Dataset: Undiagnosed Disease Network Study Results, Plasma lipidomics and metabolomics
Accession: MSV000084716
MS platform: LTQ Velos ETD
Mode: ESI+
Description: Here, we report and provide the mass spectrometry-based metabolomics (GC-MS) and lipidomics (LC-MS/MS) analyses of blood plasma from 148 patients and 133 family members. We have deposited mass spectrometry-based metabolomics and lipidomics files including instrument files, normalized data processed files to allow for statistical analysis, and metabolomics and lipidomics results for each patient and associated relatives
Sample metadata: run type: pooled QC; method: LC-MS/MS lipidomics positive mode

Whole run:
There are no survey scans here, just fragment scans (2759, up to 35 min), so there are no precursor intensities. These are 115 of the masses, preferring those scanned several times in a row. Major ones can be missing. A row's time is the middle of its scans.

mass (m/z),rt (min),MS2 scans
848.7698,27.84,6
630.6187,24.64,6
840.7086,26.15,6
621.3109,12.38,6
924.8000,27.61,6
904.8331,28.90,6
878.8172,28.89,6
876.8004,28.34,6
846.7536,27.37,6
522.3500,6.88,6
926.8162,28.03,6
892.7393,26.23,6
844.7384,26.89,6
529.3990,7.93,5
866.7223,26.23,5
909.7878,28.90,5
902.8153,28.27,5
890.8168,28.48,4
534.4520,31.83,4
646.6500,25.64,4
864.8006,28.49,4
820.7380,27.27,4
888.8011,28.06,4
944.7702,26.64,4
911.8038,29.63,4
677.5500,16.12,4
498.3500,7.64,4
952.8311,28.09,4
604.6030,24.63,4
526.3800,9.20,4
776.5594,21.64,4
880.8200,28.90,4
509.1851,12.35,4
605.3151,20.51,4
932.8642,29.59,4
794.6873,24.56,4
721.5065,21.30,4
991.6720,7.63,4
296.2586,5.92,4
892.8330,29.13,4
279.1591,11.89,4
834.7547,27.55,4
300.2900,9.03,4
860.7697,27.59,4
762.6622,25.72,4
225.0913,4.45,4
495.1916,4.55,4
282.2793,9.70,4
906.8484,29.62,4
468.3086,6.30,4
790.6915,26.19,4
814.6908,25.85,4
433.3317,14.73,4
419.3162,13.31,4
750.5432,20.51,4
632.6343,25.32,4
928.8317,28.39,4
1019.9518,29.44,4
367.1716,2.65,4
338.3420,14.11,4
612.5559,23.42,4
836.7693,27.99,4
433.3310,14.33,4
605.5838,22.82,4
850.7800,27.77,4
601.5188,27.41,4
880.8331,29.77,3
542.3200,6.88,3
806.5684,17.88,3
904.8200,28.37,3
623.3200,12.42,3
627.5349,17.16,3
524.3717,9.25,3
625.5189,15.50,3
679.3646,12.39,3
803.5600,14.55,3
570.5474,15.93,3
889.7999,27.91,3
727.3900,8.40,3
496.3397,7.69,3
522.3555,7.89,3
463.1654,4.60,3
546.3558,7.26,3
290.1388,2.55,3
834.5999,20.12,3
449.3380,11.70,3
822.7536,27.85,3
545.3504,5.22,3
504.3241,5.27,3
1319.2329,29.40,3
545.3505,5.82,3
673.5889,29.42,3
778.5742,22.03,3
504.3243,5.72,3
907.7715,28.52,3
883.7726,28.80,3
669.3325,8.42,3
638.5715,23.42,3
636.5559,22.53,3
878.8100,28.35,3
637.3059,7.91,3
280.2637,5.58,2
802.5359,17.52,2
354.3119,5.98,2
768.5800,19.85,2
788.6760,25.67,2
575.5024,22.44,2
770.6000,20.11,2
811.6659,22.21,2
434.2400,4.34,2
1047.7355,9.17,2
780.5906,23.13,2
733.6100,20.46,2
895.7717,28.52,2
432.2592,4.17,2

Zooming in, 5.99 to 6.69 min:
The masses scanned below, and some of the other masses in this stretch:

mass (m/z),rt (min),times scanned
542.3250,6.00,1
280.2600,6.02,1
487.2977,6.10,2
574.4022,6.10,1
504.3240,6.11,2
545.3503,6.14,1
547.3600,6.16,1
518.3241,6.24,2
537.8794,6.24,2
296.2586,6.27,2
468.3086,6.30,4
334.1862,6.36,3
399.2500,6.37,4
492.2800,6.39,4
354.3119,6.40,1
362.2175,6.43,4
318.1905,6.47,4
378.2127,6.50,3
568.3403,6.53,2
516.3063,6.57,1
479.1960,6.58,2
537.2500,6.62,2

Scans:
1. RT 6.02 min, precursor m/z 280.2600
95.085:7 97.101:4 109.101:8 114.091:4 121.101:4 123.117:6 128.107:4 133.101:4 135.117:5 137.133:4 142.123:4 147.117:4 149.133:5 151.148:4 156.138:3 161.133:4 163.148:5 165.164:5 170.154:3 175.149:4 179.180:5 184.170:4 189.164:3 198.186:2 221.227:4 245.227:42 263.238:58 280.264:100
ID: Unassigned.

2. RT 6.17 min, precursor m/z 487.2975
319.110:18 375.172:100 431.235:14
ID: [M+H]+ of C29H43O4P; best candidate, uncertain: CC(C)(C)c1cc2c(c(C(C)(C)C)c1)OP(=O)(O)Oc1c(cc(C(C)(C)C)cc1C(C)(C)C)C2. (p = 0.54).
Fragment ions:
- 431.235 C25H36O4P+ (loss of C4H8)
- 375.172 C21H28O4P+
- 319.110 C17H20O4P+
Chance of each structure for C29H43O4P [M+H]+:
- CC(C)(C)c1cc2c(c(C(C)(C)C)c1)OP(=O)(O)Oc1c(cc(C(C)(C)C)cc1C(C)(C)C)C2 54%
- CC(C)(C)c1ccc2c(C(C)(C)C)c1Cc1c(C(C)(C)C)ccc(c1C(C)(C)C)OP(=O)(O)O2 4%
- COP1(=O)Oc2c(cc(C(C)(C)C)cc2C(C)(C)C)-c2cc(C(C)(C)C)cc(C(C)(C)C)c2O1 4%
- CC(C)(C)c1cc2c(c(C(C)(C)C)c1)Cc1c(cc(C(C)(C)C)cc1C(C)(C)C)OP(=O)(O)O2 4%
- none of these 34%

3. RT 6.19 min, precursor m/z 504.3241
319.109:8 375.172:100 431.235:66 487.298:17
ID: Elutes with scan 2, and together they fit one molecule, C29H43O4P, as [M+H]+ there and [M+NH4]+ here. That would make the ion C29H47NO4P+.
Fragment ions:
- 487.298 C29H44O4P+ (loss of NH3)
- 431.235 C25H36O4P+ (loss of C4H11N)
- 375.172 C21H28O4P+
- 319.109 C17H20O4P+
Chance of each structure for C29H43O4P [M+NH4]+:
- CC(C)(C)c1cc2c(c(C(C)(C)C)c1)OP(=O)(O)Oc1c(cc(C(C)(C)C)cc1C(C)(C)C)C2 47%
- none of these 53%

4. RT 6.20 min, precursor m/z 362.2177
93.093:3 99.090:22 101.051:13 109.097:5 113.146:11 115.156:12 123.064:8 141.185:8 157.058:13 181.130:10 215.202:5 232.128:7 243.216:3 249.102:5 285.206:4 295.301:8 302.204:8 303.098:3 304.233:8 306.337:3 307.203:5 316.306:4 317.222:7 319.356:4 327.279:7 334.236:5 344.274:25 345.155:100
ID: Ion formula C17H32NO7+; adduct and structure open. A better scan would help confirm this.

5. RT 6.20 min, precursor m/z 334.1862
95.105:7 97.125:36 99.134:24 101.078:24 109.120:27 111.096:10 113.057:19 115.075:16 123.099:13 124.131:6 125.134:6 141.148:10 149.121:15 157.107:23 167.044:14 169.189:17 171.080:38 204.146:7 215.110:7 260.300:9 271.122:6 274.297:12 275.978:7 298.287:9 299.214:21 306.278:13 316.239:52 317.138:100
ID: Ion formula C15H28NO7+; adduct and structure open. A better scan would help confirm this. Much of the strong signal is not assigned to this ion.

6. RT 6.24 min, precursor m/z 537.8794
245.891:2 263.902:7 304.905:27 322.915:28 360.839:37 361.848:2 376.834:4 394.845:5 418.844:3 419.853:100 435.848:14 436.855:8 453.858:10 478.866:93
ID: Likely inorganic or metal-containing ion. (p = 0.80)

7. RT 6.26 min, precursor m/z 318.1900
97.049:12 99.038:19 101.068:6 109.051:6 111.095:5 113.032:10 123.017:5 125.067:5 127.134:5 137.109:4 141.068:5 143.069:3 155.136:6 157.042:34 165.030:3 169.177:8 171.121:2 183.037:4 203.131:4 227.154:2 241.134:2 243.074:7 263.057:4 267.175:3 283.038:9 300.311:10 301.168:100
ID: Ion formula probably C15H28NO6+. A better scan would help confirm this.

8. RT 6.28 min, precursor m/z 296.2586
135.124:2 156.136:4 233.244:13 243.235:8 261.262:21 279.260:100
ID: Ion formula probably C18H34NO2+. A better scan would help confirm this. Much of the strong signal is not assigned to this ion.

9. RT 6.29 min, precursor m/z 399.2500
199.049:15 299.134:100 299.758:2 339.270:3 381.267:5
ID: Ion formula C18H40O7P+; adduct and structure open. A better scan would help confirm this. Much of the strong signal is not assigned to this ion.

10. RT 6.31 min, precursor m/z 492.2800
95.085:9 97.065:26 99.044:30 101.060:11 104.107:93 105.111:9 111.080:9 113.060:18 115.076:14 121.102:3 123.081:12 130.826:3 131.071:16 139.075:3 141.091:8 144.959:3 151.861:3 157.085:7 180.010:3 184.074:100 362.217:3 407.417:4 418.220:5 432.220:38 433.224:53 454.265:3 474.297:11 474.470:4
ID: Fragments with one fitting formula: 141.091 C8H13O2+, 131.071 C6H11O3+, 123.081 C8H11O+, 115.076 C6H11O2+, 113.060 C6H9O2+, 111.080 C7H11O+, 104.107 C5H14NO+, 101.060 C5H9O2+, 99.044 C5H7O2+, 97.065 C6H9O+, 95.085 C7H11+.

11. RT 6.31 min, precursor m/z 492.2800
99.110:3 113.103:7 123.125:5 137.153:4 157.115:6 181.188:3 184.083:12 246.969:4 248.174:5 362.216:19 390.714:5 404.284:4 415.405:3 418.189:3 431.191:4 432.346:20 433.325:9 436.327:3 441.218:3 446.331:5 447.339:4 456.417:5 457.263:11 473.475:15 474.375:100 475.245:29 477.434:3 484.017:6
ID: Ion formula C23H42NO10+; adduct and structure open. A better scan would help confirm this.

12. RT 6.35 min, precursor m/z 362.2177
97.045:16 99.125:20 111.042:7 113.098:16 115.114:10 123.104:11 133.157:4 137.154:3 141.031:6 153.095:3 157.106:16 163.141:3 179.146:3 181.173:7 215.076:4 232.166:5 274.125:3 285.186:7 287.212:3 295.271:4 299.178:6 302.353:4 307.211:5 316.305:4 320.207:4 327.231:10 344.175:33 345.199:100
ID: Ion formula C17H32NO7+; adduct and structure open. A better scan would help confirm this. Much of the strong signal is not assigned to this ion.

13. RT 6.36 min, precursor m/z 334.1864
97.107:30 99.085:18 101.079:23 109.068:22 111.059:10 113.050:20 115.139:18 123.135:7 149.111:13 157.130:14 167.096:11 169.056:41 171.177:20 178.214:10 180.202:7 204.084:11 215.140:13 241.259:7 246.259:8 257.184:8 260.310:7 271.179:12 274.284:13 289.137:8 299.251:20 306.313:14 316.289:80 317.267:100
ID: Ion formula C15H28NO7+; adduct and structure open. A better scan would help confirm this.

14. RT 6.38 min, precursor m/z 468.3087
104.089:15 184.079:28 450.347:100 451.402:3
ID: Ion formula C22H47NO7P+; adduct and structure open. Much of the strong signal is not assigned to this ion.

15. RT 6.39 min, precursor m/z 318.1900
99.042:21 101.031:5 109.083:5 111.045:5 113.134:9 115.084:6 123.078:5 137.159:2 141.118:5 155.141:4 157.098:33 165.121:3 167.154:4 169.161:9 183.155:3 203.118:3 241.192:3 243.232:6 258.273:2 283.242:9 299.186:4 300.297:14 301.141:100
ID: Ion formula probably C15H28NO6+. A better scan would help confirm this.

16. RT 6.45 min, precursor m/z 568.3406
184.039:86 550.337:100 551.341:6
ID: Ion formula probably C30H51NO7P+. A better scan would help confirm this.

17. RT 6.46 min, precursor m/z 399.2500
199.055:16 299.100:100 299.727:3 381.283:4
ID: Ion formula C18H40O7P+; adduct and structure open. A better scan would help confirm this. Much of the strong signal is not assigned to this ion.

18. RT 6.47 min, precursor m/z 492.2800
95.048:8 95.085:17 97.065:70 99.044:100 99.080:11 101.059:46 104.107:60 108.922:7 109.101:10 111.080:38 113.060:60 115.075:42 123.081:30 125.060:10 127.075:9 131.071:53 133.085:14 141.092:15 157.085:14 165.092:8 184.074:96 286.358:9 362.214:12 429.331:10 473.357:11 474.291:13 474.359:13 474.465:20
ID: Formula candidates: C23H42NO10+ 0.79. Assuming C23H42NO10+: fragments: 157.085 C8H13O3+, 141.092 C8H13O2+, 133.085 C6H13O3+, 131.071 C6H11O3+, 127.075 C7H11O2+, 125.060 C7H9O2+, 123.081 C8H11O+, 115.075 C6H11O2+, 113.060 C6H9O2+, 111.080 C7H11O+, 109.101 C8H13+, 101.059 C5H9O2+, 99.080 C6H11O+, 99.044 C5H7O2+, 97.065 C6H9O+, 95.085 C7H11+, 95.048 C6H7O+.

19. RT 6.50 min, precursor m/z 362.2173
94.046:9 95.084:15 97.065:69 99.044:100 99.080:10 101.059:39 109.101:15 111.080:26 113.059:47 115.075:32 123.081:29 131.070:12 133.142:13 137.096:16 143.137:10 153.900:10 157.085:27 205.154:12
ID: C17H32NO7+; most likely C17H28O7 as [M+NH4]+. No structure assigned. (p = 0.79).
Fragment ions:
- 137.096 C9H13O+
- 131.070 C6H11O3+
- 123.081 C8H11O+
- 115.075 C6H11O2+
- 113.059 C6H9O2+
- 111.080 C7H11O+
- 109.101 C8H13+
- 101.059 C5H9O2+
- 99.080 C6H11O+
- 99.044 C5H7O2+
- 97.065 C6H9O+

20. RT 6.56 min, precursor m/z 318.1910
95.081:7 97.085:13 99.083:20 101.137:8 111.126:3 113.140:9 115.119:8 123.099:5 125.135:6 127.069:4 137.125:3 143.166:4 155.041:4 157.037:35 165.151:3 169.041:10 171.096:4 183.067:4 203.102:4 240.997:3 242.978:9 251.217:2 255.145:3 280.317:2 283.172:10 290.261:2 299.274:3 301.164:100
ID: Ion formula probably C15H28NO6+. (p = 0.52).
Fragment ions:
- 301.164 C15H25O6+ (loss of NH3)
- 157.037 C6H7NO4+•

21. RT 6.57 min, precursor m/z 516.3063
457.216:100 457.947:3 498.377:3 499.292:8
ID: Ion formula probably C24H48NNaO7P+. A better scan would help confirm this.

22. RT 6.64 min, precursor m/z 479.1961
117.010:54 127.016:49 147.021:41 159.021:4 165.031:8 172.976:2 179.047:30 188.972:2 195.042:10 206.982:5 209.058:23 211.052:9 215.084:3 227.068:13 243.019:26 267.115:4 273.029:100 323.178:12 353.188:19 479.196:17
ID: C21H37O8P2+; most likely C21H36O8P2 as [M+H]+. No structure assigned. (p = 0.81).
Fragment ions:
- 479.196 precursor
- 353.188 C19H30O4P+
- 323.178 C18H28O3P+
- 273.029 C7H15O7P2+
- 243.019 C6H13O6P2+
- 211.052 C10H12O3P+
- 209.058 C7H14O5P+
- 206.982 C2H9O7P2+
- 195.042 C6H12O5P+
- 179.047 C6H12O4P+
- 165.031 C5H10O4P+
- 147.021 C5H8O3P+
- 127.016 C2H8O4P+
Chance of each structure for C21H36O8P2 [M+H]+:
- COP(=O)(OC)OCC1(CO)COP(Oc2ccc(C(C)(C)C)cc2C(C)(C)C)OC1 (in silico) 13%
- none of these 87%

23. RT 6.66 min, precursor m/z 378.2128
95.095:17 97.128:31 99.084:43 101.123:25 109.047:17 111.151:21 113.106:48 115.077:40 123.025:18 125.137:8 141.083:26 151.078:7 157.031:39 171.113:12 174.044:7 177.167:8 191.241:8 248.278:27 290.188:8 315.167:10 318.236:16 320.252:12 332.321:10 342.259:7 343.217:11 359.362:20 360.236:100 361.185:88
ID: Fragments with one fitting formula: 171.113 C8H15N2O2+.

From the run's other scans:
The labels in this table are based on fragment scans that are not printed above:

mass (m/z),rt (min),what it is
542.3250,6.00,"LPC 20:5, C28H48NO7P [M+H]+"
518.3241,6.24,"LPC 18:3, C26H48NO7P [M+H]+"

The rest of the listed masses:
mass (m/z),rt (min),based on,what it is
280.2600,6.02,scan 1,unknown
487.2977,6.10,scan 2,"tentatively CC(C)(C)c1cc2c(c(C(C)(C)C)c1)OP(=O)(O)Oc1c(cc(C(C)(C)C)cc1C(C)(C)C)C2, C29H43O4P [M+H]+, usually a lab contaminant"
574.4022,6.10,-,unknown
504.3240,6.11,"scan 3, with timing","probably [M+NH4]+ of the molecule that gives 487.2977 (C29H43O4P), usually a lab contaminant"
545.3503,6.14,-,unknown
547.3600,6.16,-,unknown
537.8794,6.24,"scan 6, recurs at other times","probably an inorganic or metal-containing ion (perhaps background, or a peak's tail)"
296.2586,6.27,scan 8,tentatively C18H34NO2+ (the spectrum may be mixed)
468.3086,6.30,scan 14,probably C22H47NO7P+ (the spectrum may be mixed)
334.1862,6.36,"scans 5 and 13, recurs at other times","probably C15H28NO7+ (the spectrum may be mixed) (perhaps background, or a peak's tail)"
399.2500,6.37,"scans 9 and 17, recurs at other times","probably C18H40O7P+ (the spectrum may be mixed) (perhaps background, or a peak's tail)"
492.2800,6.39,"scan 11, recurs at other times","probably C23H42NO10+ (perhaps background, or a peak's tail)"
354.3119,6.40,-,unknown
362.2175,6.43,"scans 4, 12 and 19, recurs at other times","probably C17H28O7 [M+NH4]+ (perhaps background, or a peak's tail)"
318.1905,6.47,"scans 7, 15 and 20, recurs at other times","tentatively C15H28NO6+ (perhaps background, or a peak's tail)"
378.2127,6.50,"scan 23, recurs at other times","unknown (perhaps background, or a peak's tail)"
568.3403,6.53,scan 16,tentatively C30H51NO7P+
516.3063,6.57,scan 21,tentatively C24H48NNaO7P+
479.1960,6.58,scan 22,probably C21H36O8P2 [M+H]+
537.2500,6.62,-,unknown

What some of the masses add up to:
- At 6.10 min, 2 masses probably come from one molecule, tentatively CC(C)(C)c1cc2c(c(C(C)(C)C)c1)OP(=O)(O)Oc1c(cc(C(C)(C)C)cc1C(C)(C)C)C2 (C29H43O4P), usually a lab contaminant: 487.2977 [M+H]+ and 504.3240 [M+NH4]+.